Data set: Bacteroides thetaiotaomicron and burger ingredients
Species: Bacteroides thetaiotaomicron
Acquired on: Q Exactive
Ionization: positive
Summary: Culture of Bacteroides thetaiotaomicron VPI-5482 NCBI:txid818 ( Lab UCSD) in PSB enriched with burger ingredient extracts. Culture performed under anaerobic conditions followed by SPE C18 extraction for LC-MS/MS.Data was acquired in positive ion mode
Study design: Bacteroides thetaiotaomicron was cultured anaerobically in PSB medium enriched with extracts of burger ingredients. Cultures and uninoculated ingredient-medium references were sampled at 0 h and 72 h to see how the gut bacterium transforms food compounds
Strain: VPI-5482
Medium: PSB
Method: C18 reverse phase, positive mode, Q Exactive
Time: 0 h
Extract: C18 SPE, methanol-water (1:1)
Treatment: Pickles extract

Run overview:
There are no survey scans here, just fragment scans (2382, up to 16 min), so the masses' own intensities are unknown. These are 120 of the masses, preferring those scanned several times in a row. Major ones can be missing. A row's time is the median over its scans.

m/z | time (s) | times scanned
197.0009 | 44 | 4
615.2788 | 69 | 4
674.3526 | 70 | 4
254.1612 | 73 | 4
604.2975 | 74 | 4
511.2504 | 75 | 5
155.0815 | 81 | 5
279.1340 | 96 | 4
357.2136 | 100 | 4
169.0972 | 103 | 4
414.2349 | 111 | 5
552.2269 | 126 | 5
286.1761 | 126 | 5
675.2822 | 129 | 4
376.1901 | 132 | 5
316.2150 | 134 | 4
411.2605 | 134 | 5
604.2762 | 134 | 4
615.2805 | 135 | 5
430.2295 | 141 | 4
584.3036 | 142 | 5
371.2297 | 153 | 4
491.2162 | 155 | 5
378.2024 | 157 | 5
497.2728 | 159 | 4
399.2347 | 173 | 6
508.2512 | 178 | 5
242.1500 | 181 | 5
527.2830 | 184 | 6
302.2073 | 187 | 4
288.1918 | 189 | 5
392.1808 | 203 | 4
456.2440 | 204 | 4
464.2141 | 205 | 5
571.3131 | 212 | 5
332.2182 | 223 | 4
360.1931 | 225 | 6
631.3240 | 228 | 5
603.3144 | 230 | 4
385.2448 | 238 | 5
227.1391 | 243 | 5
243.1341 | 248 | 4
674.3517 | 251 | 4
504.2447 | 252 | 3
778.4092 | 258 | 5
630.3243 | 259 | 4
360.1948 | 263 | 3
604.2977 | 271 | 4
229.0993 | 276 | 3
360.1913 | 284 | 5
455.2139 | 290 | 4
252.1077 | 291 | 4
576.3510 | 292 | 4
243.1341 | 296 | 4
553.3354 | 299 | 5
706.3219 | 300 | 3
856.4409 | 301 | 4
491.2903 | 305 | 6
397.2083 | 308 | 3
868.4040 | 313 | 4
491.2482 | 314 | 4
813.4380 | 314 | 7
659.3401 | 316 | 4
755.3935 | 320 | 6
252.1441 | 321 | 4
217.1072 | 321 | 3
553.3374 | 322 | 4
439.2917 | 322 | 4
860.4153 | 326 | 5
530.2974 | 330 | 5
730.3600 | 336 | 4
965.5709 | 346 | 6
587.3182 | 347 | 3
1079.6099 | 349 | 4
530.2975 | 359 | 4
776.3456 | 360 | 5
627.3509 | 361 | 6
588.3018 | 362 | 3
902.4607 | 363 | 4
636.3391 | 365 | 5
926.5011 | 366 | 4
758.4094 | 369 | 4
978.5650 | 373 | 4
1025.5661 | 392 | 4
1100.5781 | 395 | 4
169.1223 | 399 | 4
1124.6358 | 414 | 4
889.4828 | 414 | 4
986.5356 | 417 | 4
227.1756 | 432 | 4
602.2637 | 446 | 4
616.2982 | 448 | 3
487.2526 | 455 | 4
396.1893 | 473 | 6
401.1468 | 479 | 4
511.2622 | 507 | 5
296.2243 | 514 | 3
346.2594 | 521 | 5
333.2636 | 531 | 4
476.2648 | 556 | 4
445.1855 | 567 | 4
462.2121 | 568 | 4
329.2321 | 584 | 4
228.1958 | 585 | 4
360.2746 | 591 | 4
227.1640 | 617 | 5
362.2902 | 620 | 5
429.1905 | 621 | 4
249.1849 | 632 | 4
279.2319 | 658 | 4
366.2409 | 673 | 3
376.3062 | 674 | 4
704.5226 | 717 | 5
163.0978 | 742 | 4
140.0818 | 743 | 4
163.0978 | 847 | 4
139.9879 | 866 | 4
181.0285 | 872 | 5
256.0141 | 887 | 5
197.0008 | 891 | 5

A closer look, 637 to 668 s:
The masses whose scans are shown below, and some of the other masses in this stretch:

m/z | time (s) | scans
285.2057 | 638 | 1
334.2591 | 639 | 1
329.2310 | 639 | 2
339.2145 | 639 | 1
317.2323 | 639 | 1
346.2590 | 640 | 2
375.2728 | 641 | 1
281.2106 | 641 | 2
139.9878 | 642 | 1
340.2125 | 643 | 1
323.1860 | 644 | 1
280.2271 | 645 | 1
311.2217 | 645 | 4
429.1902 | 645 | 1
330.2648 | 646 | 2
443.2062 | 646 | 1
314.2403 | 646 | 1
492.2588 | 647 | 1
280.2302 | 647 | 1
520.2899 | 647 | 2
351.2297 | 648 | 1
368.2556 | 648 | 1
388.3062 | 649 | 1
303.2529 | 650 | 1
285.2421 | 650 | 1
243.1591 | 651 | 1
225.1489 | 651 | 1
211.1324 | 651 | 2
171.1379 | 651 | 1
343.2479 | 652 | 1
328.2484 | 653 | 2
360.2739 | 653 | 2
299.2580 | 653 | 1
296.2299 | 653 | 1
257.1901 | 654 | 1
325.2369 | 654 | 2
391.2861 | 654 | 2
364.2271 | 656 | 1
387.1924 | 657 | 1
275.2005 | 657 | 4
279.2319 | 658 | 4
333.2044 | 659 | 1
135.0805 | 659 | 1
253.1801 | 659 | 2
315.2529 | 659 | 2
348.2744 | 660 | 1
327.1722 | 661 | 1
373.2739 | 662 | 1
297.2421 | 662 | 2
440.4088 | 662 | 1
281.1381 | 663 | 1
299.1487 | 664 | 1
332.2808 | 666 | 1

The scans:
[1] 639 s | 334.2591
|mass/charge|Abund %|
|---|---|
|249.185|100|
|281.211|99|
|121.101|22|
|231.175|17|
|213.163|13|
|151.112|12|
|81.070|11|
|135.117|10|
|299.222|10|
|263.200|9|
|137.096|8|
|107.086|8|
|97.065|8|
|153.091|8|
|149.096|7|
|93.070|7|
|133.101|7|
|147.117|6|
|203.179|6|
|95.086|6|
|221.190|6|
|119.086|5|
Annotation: C17H36NO5+; most likely C17H32O5 as [M+NH4]+. No structure assigned. (p = 0.98). Likely class: Fatty Acyls.
Fragment ions: m/z 81.070 C6H9+ | m/z 93.070 C7H9+ | m/z 95.086 C7H11+ | m/z 97.065 C6H9O+ | m/z 107.086 C8H11+ | m/z 119.086 C9H11+ | m/z 121.101 C9H13+ | m/z 133.101 C10H13+ | m/z 135.117 C10H15+ | m/z 137.096 C9H13O+ | m/z 147.117 C11H15+ | m/z 149.096 C10H13O+ | m/z 151.112 C10H15O+ | m/z 153.091 C9H13O2+ | m/z 203.179 C15H23+ | m/z 221.190 C15H25O+ | m/z 231.175 C16H23O+ | m/z 249.185 C16H25O2+ | m/z 263.200 C17H27O2+ | m/z 281.211 C17H29O3+ | m/z 299.222 C17H31O4+

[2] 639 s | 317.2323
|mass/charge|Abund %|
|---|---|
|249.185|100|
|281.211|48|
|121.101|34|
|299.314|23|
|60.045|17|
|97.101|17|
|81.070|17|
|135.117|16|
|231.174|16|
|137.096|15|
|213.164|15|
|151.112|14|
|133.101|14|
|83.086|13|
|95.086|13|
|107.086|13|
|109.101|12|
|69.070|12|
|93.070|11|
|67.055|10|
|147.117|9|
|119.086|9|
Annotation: Comes out with scan 1, and together they fit one molecule, C17H32O5, as [M+NH4]+ there and [M+H]+ here. The ion is then C17H33O5+.
Fragment ions: m/z 67.055 C5H7+ | m/z 69.070 C5H9+ | m/z 81.070 C6H9+ | m/z 83.086 C6H11+ | m/z 93.070 C7H9+ | m/z 95.086 C7H11+ | m/z 97.101 C7H13+ | m/z 107.086 C8H11+ | m/z 109.101 C8H13+ | m/z 119.086 C9H11+ | m/z 121.101 C9H13+ | m/z 133.101 C10H13+ | m/z 135.117 C10H15+ | m/z 137.096 C9H13O+ | m/z 147.117 C11H15+ | m/z 151.112 C10H15O+ | m/z 213.164 C16H21+ | m/z 231.174 C16H23O+ | m/z 249.185 C16H25O2+ | m/z 281.211 C17H29O3+

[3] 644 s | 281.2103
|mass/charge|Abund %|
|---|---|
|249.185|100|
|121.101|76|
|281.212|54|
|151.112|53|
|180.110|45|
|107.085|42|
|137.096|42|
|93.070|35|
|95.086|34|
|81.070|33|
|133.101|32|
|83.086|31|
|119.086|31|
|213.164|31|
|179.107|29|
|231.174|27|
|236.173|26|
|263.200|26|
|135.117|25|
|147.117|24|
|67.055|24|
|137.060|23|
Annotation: Appears at about the same time as scan 1, and the two masses fit one molecule, C17H32O5, as [M+NH4]+ there and [M+H-2H2O]+ here. So this ion is probably C17H29O3+.
Fragment ions: m/z 67.055 C5H7+ | m/z 81.070 C6H9+ | m/z 83.086 C6H11+ | m/z 93.070 C7H9+ | m/z 95.086 C7H11+ | m/z 107.085 C8H11+ | m/z 119.086 C9H11+ | m/z 121.101 C9H13+ | m/z 133.101 C10H13+ | m/z 135.117 C10H15+ | m/z 137.060 C8H9O2+ | m/z 137.096 C9H13O+ | m/z 147.117 C11H15+ | m/z 151.112 C10H15O+ | m/z 179.107 C11H15O2+ | m/z 213.164 C16H21+ | m/z 231.174 C16H23O+ | m/z 249.185 C16H25O2+ | m/z 263.200 C17H27O2+ | m/z 281.212 C17H29O3+ (precursor)

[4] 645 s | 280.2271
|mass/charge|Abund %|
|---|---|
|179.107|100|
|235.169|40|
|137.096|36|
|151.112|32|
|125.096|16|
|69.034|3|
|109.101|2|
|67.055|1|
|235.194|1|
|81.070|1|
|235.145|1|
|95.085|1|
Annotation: Tentative composition C17H30NO2+. (p = 0.60).
Fragment ions: m/z 125.096 C8H13O+ | m/z 137.096 C9H13O+ | m/z 151.112 C10H15O+ | m/z 179.107 C11H15O2+ | m/z 235.169 C15H23O2+

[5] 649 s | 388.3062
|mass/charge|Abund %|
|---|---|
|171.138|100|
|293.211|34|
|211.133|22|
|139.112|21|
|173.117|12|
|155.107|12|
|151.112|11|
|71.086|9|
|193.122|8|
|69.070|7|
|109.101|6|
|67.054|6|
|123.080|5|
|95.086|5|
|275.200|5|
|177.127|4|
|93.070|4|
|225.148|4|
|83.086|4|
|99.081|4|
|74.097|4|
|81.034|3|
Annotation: The ion is C21H42NO5+. (p = 0.93).
Fragment ions: m/z 67.054 C5H7+ | m/z 69.070 C5H9+ | m/z 71.086 C5H11+ | m/z 95.086 C7H11+ | m/z 109.101 C8H13+ | m/z 123.080 C8H11O+ | m/z 139.112 C9H15O+ | m/z 151.112 C10H15O+ | m/z 155.107 C9H15O2+ | m/z 171.138 C10H19O2+ | m/z 173.117 C9H17O3+ | m/z 177.127 C12H17O+ | m/z 193.122 C12H17O2+ | m/z 211.133 C12H19O3+ | m/z 275.200 C18H27O2+ | m/z 293.211 C18H29O3+

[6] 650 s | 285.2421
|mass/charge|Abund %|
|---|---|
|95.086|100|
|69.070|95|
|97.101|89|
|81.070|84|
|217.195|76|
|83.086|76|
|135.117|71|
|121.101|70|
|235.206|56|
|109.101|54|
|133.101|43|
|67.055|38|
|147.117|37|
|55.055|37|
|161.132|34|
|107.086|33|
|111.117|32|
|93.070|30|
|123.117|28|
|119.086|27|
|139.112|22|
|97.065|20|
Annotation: The ion is C17H33O3+. (p = 1.00). Likely class: Fatty Acyls.
Fragment ions: m/z 55.055 C4H7+ | m/z 67.055 C5H7+ | m/z 69.070 C5H9+ | m/z 81.070 C6H9+ | m/z 83.086 C6H11+ | m/z 93.070 C7H9+ | m/z 95.086 C7H11+ | m/z 97.065 C6H9O+ | m/z 97.101 C7H13+ | m/z 107.086 C8H11+ | m/z 109.101 C8H13+ | m/z 111.117 C8H15+ | m/z 119.086 C9H11+ | m/z 121.101 C9H13+ | m/z 123.117 C9H15+ | m/z 133.101 C10H13+ | m/z 135.117 C10H15+ | m/z 139.112 C9H15O+ | m/z 147.117 C11H15+ | m/z 217.195 C16H25+ | m/z 235.206 C16H27O+

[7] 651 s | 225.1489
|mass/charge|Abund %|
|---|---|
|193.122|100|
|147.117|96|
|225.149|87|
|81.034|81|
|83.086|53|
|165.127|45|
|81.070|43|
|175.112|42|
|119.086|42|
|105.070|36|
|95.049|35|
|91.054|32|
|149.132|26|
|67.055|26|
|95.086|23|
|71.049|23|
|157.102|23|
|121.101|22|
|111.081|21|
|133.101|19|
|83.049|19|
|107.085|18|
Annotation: The ion is C13H21O3+. (p = 1.00).
Fragment ions: m/z 67.055 C5H7+ | m/z 71.049 C4H7O+ | m/z 81.034 C5H5O+ | m/z 81.070 C6H9+ | m/z 83.049 C5H7O+ | m/z 83.086 C6H11+ | m/z 91.054 C7H7+ | m/z 95.049 C6H7O+ | m/z 95.086 C7H11+ | m/z 105.070 C8H9+ | m/z 107.085 C8H11+ | m/z 111.081 C7H11O+ | m/z 119.086 C9H11+ | m/z 121.101 C9H13+ | m/z 133.101 C10H13+ | m/z 147.117 C11H15+ | m/z 149.132 C11H17+ | m/z 157.102 C12H13+ | m/z 165.127 C11H17O+ | m/z 175.112 C12H15O+ | m/z 193.122 C12H17O2+ | m/z 225.149 C13H21O3+ (precursor)

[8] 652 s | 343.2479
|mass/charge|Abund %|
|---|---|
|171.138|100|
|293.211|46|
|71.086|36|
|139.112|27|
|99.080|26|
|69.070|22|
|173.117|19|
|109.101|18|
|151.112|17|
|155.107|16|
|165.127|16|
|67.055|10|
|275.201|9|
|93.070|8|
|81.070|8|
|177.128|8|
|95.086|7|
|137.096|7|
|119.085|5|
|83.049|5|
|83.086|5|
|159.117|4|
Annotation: A weak lead: FA 18:2;O3 methyl ester, C19H34O5, [M+H]+. (p = 0.59).
Fragment ions: m/z 67.055 C5H7+ | m/z 69.070 C5H9+ | m/z 71.086 C5H11+ | m/z 81.070 C6H9+ | m/z 83.049 C5H7O+ | m/z 83.086 C6H11+ | m/z 93.070 C7H9+ | m/z 95.086 C7H11+ | m/z 99.080 C6H11O+ | m/z 109.101 C8H13+ | m/z 119.085 C9H11+ | m/z 137.096 C9H13O+ | m/z 139.112 C9H15O+ | m/z 151.112 C10H15O+ | m/z 155.107 C9H15O2+ | m/z 159.117 C12H15+ | m/z 165.127 C11H17O+ | m/z 171.138 C10H19O2+ | m/z 173.117 C9H17O3+ | m/z 177.128 C12H17O+ | m/z 275.201 C18H27O2+ | m/z 293.211 C18H29O3+

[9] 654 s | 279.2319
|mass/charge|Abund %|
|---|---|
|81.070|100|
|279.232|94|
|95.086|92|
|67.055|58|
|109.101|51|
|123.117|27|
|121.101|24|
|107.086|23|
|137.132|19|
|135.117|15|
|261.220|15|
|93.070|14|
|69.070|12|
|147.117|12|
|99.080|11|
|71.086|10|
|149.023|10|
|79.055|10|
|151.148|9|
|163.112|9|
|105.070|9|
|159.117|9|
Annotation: The ion is C18H31O2+. (p = 1.00). Likely class: Fatty Acyls.
Fragment ions: m/z 67.055 C5H7+ | m/z 69.070 C5H9+ | m/z 71.086 C5H11+ | m/z 79.055 C6H7+ | m/z 81.070 C6H9+ | m/z 93.070 C7H9+ | m/z 95.086 C7H11+ | m/z 99.080 C6H11O+ | m/z 105.070 C8H9+ | m/z 107.086 C8H11+ | m/z 109.101 C8H13+ | m/z 121.101 C9H13+ | m/z 123.117 C9H15+ | m/z 135.117 C10H15+ | m/z 137.132 C10H17+ | m/z 147.117 C11H15+ | m/z 151.148 C11H19+ | m/z 163.112 C11H15O+ | m/z 279.232 C18H31O2+ (precursor)

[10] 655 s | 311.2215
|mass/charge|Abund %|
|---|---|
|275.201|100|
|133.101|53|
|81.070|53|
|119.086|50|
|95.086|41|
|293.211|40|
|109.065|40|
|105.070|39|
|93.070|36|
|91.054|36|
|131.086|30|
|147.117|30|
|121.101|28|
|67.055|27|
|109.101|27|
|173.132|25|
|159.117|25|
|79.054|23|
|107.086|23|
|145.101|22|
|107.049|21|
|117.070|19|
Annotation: The ion is C18H31O4+. (p = 1.00). Likely class: Fatty Acyls.
Fragment ions: m/z 67.055 C5H7+ | m/z 79.054 C6H7+ | m/z 81.070 C6H9+ | m/z 91.054 C7H7+ | m/z 93.070 C7H9+ | m/z 95.086 C7H11+ | m/z 105.070 C8H9+ | m/z 107.049 C7H7O+ | m/z 107.086 C8H11+ | m/z 109.065 C7H9O+ | m/z 109.101 C8H13+ | m/z 117.070 C9H9+ | m/z 119.086 C9H11+ | m/z 121.101 C9H13+ | m/z 131.086 C10H11+ | m/z 133.101 C10H13+ | m/z 145.101 C11H13+ | m/z 147.117 C11H15+ | m/z 159.117 C12H15+ | m/z 275.201 C18H27O2+ | m/z 293.211 C18H29O3+

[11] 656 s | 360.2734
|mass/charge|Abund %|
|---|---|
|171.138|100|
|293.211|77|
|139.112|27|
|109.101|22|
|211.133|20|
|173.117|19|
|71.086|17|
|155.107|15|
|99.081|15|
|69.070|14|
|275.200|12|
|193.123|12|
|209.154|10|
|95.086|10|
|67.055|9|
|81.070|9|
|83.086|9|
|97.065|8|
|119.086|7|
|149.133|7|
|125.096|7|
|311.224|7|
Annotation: Comes out with scan 8, and the two masses fit one molecule, C19H34O5, as [M+H]+ there and [M+NH4]+ here. So this ion is probably C19H38NO5+.
Fragment ions: m/z 67.055 C5H7+ | m/z 69.070 C5H9+ | m/z 71.086 C5H11+ | m/z 81.070 C6H9+ | m/z 83.086 C6H11+ | m/z 95.086 C7H11+ | m/z 97.065 C6H9O+ | m/z 99.081 C6H11O+ | m/z 109.101 C8H13+ | m/z 119.086 C9H11+ | m/z 125.096 C8H13O+ | m/z 139.112 C9H15O+ | m/z 149.133 C11H17+ | m/z 155.107 C9H15O2+ | m/z 171.138 C10H19O2+ | m/z 173.117 C9H17O3+ | m/z 193.123 C12H17O2+ | m/z 275.200 C18H27O2+ | m/z 293.211 C18H29O3+

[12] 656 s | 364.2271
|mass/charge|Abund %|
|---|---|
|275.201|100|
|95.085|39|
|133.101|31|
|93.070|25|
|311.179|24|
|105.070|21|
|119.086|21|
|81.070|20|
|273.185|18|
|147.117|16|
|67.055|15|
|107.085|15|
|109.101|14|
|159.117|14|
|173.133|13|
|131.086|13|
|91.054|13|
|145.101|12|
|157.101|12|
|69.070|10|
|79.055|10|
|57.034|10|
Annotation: Level 4: C24H30NO2+.
Fragment ions: m/z 57.034 C3H5O+ | m/z 67.055 C5H7+ | m/z 69.070 C5H9+ | m/z 79.055 C6H7+ | m/z 81.070 C6H9+ | m/z 91.054 C7H7+ | m/z 93.070 C7H9+ | m/z 95.085 C7H11+ | m/z 105.070 C8H9+ | m/z 107.085 C8H11+ | m/z 109.101 C8H13+ | m/z 119.086 C9H11+ | m/z 131.086 C10H11+ | m/z 133.101 C10H13+ | m/z 145.101 C11H13+ | m/z 147.117 C11H15+ | m/z 157.101 C12H13+ | m/z 159.117 C12H15+ | m/z 173.133 C13H17+ | m/z 273.185 C18H25O2+ | m/z 275.201 C18H27O2+ | m/z 311.179 C24H23+

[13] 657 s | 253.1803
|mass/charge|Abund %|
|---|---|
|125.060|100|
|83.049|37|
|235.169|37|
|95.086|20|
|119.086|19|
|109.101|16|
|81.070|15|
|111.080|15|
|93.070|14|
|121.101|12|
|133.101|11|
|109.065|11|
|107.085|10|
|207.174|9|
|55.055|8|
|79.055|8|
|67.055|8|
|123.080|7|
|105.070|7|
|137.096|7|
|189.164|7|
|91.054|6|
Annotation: The ion is C15H25O3+. (p = 1.00).
Fragment ions: m/z 55.055 C4H7+ | m/z 67.055 C5H7+ | m/z 79.055 C6H7+ | m/z 81.070 C6H9+ | m/z 83.049 C5H7O+ | m/z 91.054 C7H7+ | m/z 93.070 C7H9+ | m/z 95.086 C7H11+ | m/z 105.070 C8H9+ | m/z 107.085 C8H11+ | m/z 109.065 C7H9O+ | m/z 109.101 C8H13+ | m/z 111.080 C7H11O+ | m/z 119.086 C9H11+ | m/z 121.101 C9H13+ | m/z 123.080 C8H11O+ | m/z 125.060 C7H9O2+ | m/z 133.101 C10H13+ | m/z 137.096 C9H13O+ | m/z 189.164 C14H21+ | m/z 207.174 C14H23O+ | m/z 235.169 C15H23O2+

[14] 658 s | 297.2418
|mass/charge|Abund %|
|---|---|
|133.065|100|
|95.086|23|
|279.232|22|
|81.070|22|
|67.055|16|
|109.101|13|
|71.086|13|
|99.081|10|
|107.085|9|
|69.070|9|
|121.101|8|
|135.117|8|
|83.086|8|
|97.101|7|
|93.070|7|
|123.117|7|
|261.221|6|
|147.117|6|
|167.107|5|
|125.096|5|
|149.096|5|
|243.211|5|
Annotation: The ion is C18H33O3+. (p = 1.00).
Fragment ions: m/z 67.055 C5H7+ | m/z 69.070 C5H9+ | m/z 71.086 C5H11+ | m/z 81.070 C6H9+ | m/z 83.086 C6H11+ | m/z 93.070 C7H9+ | m/z 95.086 C7H11+ | m/z 97.101 C7H13+ | m/z 99.081 C6H11O+ | m/z 107.085 C8H11+ | m/z 109.101 C8H13+ | m/z 121.101 C9H13+ | m/z 123.117 C9H15+ | m/z 125.096 C8H13O+ | m/z 133.065 C9H9O+ | m/z 135.117 C10H15+ | m/z 147.117 C11H15+ | m/z 149.096 C10H13O+ | m/z 167.107 C10H15O2+ | m/z 243.211 C18H27+ | m/z 261.221 C18H29O+ | m/z 279.232 C18H31O2+

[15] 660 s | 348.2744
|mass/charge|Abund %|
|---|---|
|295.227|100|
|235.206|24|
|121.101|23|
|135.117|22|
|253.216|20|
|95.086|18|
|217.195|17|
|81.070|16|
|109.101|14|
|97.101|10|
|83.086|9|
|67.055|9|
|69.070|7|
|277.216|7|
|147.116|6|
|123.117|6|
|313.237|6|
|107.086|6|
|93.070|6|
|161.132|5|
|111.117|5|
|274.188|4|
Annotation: C18H38NO5+; most likely C18H34O5 as [M+NH4]+. No structure assigned. (p = 0.99).
Fragment ions: m/z 67.055 C5H7+ | m/z 69.070 C5H9+ | m/z 81.070 C6H9+ | m/z 83.086 C6H11+ | m/z 93.070 C7H9+ | m/z 95.086 C7H11+ | m/z 97.101 C7H13+ | m/z 107.086 C8H11+ | m/z 109.101 C8H13+ | m/z 111.117 C8H15+ | m/z 121.101 C9H13+ | m/z 123.117 C9H15+ | m/z 135.117 C10H15+ | m/z 147.116 C11H15+ | m/z 161.132 C12H17+ | m/z 217.195 C16H25+ | m/z 235.206 C16H27O+ | m/z 253.216 C16H29O2+ | m/z 277.216 C18H29O2+ | m/z 295.227 C18H31O3+ | m/z 313.237 C18H33O4+

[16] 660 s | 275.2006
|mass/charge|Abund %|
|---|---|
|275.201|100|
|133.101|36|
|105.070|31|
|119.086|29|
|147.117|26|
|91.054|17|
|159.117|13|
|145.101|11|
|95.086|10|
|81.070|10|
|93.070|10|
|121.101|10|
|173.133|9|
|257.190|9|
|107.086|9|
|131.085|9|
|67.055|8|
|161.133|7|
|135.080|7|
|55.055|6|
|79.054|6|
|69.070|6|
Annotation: The ion is C18H27O2+. (p = 1.00). Likely class: Fatty Acyls. May be an in-source fragment.
Fragment ions: m/z 55.055 C4H7+ | m/z 67.055 C5H7+ | m/z 69.070 C5H9+ | m/z 79.054 C6H7+ | m/z 81.070 C6H9+ | m/z 91.054 C7H7+ | m/z 93.070 C7H9+ | m/z 95.086 C7H11+ | m/z 105.070 C8H9+ | m/z 107.086 C8H11+ | m/z 119.086 C9H11+ | m/z 121.101 C9H13+ | m/z 131.085 C10H11+ | m/z 133.101 C10H13+ | m/z 135.080 C9H11O+ | m/z 145.101 C11H13+ | m/z 147.117 C11H15+ | m/z 159.117 C12H15+ | m/z 161.133 C12H17+ | m/z 173.133 C13H17+ | m/z 257.190 C18H25O+ | m/z 275.201 C18H27O2+ (precursor)

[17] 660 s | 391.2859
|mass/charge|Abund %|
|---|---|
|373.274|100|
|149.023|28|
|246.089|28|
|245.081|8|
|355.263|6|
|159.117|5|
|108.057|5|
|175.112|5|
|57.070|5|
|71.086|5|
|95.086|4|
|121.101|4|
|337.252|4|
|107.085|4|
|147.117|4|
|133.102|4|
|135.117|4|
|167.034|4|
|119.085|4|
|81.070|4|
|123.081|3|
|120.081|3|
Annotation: Tentative composition C24H39O4+. (p = 0.74).
Fragment ions: m/z 57.070 C4H9+ | m/z 71.086 C5H11+ | m/z 95.086 C7H11+ | m/z 107.085 C8H11+ | m/z 121.101 C9H13+ | m/z 147.117 C11H15+ | m/z 149.023 C8H5O3+ | m/z 159.117 C12H15+ | m/z 175.112 C12H15O+ | m/z 337.252 C24H33O+ | m/z 355.263 C24H35O2+ | m/z 373.274 C24H37O3+

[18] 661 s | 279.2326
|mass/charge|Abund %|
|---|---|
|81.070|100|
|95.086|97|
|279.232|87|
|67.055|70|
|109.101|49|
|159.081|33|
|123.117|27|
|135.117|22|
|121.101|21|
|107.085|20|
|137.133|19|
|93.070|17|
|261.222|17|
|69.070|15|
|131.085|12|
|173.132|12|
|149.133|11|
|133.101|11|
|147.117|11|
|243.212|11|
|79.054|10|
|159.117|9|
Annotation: The ion is C18H31O2+. (p = 1.00). Likely class: Fatty Acyls.
Fragment ions: m/z 67.055 C5H7+ | m/z 69.070 C5H9+ | m/z 79.054 C6H7+ | m/z 81.070 C6H9+ | m/z 93.070 C7H9+ | m/z 95.086 C7H11+ | m/z 107.085 C8H11+ | m/z 109.101 C8H13+ | m/z 121.101 C9H13+ | m/z 123.117 C9H15+ | m/z 131.085 C10H11+ | m/z 133.101 C10H13+ | m/z 135.117 C10H15+ | m/z 137.133 C10H17+ | m/z 147.117 C11H15+ | m/z 149.133 C11H17+ | m/z 261.222 C18H29O+ | m/z 279.232 C18H31O2+ (precursor)

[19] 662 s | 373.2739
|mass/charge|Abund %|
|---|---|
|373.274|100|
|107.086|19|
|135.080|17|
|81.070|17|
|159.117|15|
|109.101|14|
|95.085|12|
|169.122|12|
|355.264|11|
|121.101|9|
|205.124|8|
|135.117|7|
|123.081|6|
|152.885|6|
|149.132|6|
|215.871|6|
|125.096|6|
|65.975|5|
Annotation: The ion is C24H37O3+. (p = 0.99).
Fragment ions: m/z 81.070 C6H9+ | m/z 95.085 C7H11+ | m/z 107.086 C8H11+ | m/z 109.101 C8H13+ | m/z 121.101 C9H13+ | m/z 123.081 C8H11O+ | m/z 125.096 C8H13O+ | m/z 135.080 C9H11O+ | m/z 135.117 C10H15+ | m/z 149.132 C11H17+ | m/z 159.117 C12H15+ | m/z 169.122 C10H17O2+ | m/z 355.264 C24H35O2+ | m/z 373.274 C24H37O3+ (precursor)

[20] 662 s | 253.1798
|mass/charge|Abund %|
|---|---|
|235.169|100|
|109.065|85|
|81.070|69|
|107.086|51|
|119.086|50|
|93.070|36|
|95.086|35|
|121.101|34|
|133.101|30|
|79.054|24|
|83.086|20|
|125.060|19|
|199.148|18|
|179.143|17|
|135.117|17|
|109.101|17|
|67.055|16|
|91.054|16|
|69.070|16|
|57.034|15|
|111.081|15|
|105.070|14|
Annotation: The ion is C15H25O3+. (p = 1.00).
Fragment ions: m/z 57.034 C3H5O+ | m/z 67.055 C5H7+ | m/z 69.070 C5H9+ | m/z 79.054 C6H7+ | m/z 81.070 C6H9+ | m/z 83.086 C6H11+ | m/z 91.054 C7H7+ | m/z 93.070 C7H9+ | m/z 95.086 C7H11+ | m/z 105.070 C8H9+ | m/z 107.086 C8H11+ | m/z 109.065 C7H9O+ | m/z 109.101 C8H13+ | m/z 111.081 C7H11O+ | m/z 119.086 C9H11+ | m/z 121.101 C9H13+ | m/z 125.060 C7H9O2+ | m/z 133.101 C10H13+ | m/z 135.117 C10H15+ | m/z 179.143 C12H19O+ | m/z 199.148 C15H19+ | m/z 235.169 C15H23O2+

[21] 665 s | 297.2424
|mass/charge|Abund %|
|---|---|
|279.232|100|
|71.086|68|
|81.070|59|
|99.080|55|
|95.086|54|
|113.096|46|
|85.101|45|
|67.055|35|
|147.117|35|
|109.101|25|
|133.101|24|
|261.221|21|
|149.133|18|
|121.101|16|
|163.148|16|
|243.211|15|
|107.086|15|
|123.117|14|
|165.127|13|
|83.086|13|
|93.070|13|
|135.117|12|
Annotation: The ion is C18H33O3+. (p = 1.00).
Fragment ions: m/z 67.055 C5H7+ | m/z 71.086 C5H11+ | m/z 81.070 C6H9+ | m/z 83.086 C6H11+ | m/z 85.101 C6H13+ | m/z 93.070 C7H9+ | m/z 95.086 C7H11+ | m/z 99.080 C6H11O+ | m/z 107.086 C8H11+ | m/z 109.101 C8H13+ | m/z 113.096 C7H13O+ | m/z 121.101 C9H13+ | m/z 123.117 C9H15+ | m/z 133.101 C10H13+ | m/z 135.117 C10H15+ | m/z 147.117 C11H15+ | m/z 149.133 C11H17+ | m/z 163.148 C12H19+ | m/z 165.127 C11H17O+ | m/z 243.211 C18H27+ | m/z 261.221 C18H29O+ | m/z 279.232 C18H31O2+

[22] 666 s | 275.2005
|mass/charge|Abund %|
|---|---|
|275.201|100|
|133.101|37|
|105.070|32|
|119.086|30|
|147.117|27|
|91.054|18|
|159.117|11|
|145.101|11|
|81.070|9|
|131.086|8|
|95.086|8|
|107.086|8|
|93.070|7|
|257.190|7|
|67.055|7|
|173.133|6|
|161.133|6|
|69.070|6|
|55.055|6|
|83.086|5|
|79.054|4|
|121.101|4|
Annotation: The ion is C18H27O2+. (p = 1.00). Likely class: Fatty Acyls.
Fragment ions: m/z 55.055 C4H7+ | m/z 67.055 C5H7+ | m/z 69.070 C5H9+ | m/z 79.054 C6H7+ | m/z 81.070 C6H9+ | m/z 83.086 C6H11+ | m/z 91.054 C7H7+ | m/z 93.070 C7H9+ | m/z 95.086 C7H11+ | m/z 105.070 C8H9+ | m/z 107.086 C8H11+ | m/z 119.086 C9H11+ | m/z 121.101 C9H13+ | m/z 131.086 C10H11+ | m/z 133.101 C10H13+ | m/z 145.101 C11H13+ | m/z 147.117 C11H15+ | m/z 159.117 C12H15+ | m/z 161.133 C12H17+ | m/z 173.133 C13H17+ | m/z 257.190 C18H25O+ | m/z 275.201 C18H27O2+ (precursor)

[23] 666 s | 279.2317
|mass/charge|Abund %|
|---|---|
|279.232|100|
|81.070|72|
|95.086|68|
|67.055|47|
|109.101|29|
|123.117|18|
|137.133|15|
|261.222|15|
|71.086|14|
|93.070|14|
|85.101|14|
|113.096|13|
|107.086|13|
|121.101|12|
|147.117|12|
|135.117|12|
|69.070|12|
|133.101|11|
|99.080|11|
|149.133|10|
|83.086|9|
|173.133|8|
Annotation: The ion is C18H31O2+. (p = 1.00). Likely class: Fatty Acyls.
Fragment ions: m/z 67.055 C5H7+ | m/z 69.070 C5H9+ | m/z 71.086 C5H11+ | m/z 81.070 C6H9+ | m/z 83.086 C6H11+ | m/z 85.101 C6H13+ | m/z 93.070 C7H9+ | m/z 95.086 C7H11+ | m/z 99.080 C6H11O+ | m/z 107.086 C8H11+ | m/z 109.101 C8H13+ | m/z 113.096 C7H13O+ | m/z 121.101 C9H13+ | m/z 123.117 C9H15+ | m/z 133.101 C10H13+ | m/z 135.117 C10H15+ | m/z 137.133 C10H17+ | m/z 147.117 C11H15+ | m/z 149.133 C11H17+ | m/z 261.222 C18H29O+ | m/z 279.232 C18H31O2+ (precursor)

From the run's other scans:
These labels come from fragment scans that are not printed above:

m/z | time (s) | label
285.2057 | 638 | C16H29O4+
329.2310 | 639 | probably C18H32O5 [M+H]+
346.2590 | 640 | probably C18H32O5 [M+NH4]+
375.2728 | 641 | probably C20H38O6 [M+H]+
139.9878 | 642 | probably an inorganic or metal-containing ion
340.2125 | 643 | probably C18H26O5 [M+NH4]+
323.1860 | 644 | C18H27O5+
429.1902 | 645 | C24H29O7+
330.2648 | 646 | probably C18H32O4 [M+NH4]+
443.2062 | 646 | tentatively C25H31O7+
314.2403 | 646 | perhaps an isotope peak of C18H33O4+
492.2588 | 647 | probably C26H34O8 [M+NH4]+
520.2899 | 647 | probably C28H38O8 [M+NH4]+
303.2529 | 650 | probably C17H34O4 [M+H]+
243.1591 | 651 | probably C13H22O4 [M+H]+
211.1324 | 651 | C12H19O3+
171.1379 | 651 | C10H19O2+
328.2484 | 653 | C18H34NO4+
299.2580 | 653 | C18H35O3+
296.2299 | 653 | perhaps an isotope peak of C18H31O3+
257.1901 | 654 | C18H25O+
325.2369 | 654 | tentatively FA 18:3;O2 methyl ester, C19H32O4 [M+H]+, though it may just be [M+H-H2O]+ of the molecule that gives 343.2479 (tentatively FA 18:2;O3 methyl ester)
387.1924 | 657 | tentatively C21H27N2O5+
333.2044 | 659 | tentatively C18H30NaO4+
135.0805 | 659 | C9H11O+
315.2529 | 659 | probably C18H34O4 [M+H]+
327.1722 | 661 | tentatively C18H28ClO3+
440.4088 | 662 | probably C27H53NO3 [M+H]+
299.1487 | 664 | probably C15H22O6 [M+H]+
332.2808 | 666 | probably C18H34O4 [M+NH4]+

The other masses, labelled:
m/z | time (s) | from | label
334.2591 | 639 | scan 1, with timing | probably [M+NH4]+ of the molecule that gives 317.2323 (C17H32O5)
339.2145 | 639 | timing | probably [M+Na]+ of the molecule that gives 317.2323 (C17H32O5)
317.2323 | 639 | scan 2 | probably C17H32O5 [M+H]+
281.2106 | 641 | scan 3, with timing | probably [M+H-2H2O]+ of the molecule that gives 317.2323 (C17H32O5)
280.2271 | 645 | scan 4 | tentatively C17H30NO2+
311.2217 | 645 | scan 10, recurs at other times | C18H31O4+ (perhaps background, or a peak's tail)
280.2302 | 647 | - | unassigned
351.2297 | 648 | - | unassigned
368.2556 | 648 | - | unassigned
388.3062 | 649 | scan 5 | C21H42NO5+
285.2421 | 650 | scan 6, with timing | probably [M+H-H2O]+ of the molecule that gives 303.2529 (C17H34O4)
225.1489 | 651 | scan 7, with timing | probably [M+H-H2O]+ of the molecule that gives 243.1591 (C13H22O4)
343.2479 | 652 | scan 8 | tentatively FA 18:2;O3 methyl ester, C19H34O5 [M+H]+
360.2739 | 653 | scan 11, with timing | probably [M+NH4]+ of the molecule that gives 343.2479 (tentatively FA 18:2;O3 methyl ester)
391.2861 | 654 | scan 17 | tentatively C24H39O4+
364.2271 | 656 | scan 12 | C24H30NO2+
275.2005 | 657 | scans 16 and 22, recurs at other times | C18H27O2+ (perhaps background, or a peak's tail)
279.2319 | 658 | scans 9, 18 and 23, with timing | probably [M+H-2H2O]+ of the molecule that gives 315.2529 (C18H34O4)
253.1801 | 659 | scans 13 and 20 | C15H25O3+
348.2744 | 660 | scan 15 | probably C18H34O5 [M+NH4]+
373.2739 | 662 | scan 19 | C24H37O3+
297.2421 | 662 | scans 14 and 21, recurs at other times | C18H33O3+ (perhaps background, or a peak's tail)
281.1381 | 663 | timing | probably [M+H-H2O]+ of the molecule that gives 299.1487 (C15H22O6)

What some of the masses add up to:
- At 639 s, 4 masses probably come from one molecule, C17H32O5: 317.2323 [M+H]+, 339.2145 [M+Na]+, 334.2591 [M+NH4]+ and 281.2106 [M+H-2H2O]+.
- At 650 s, 2 masses probably come from one molecule, C17H34O4: 303.2529 [M+H]+ and 285.2421 [M+H-H2O]+.
- At 651 s, 2 masses probably come from one molecule, C13H22O4: 243.1591 [M+H]+ and 225.1489 [M+H-H2O]+.
- At 652 s, 2 masses probably come from one molecule, tentatively FA 18:2;O3 methyl ester (C19H34O5): 343.2479 [M+H]+ and 360.2739 [M+NH4]+.
- At 659 s, 2 masses probably come from one molecule, C18H34O4: 315.2529 [M+H]+ and 279.2319 [M+H-2H2O]+.
- At 664 s, 2 masses probably come from one molecule, C15H22O6: 299.1487 [M+H]+ and 281.1381 [M+H-H2O]+.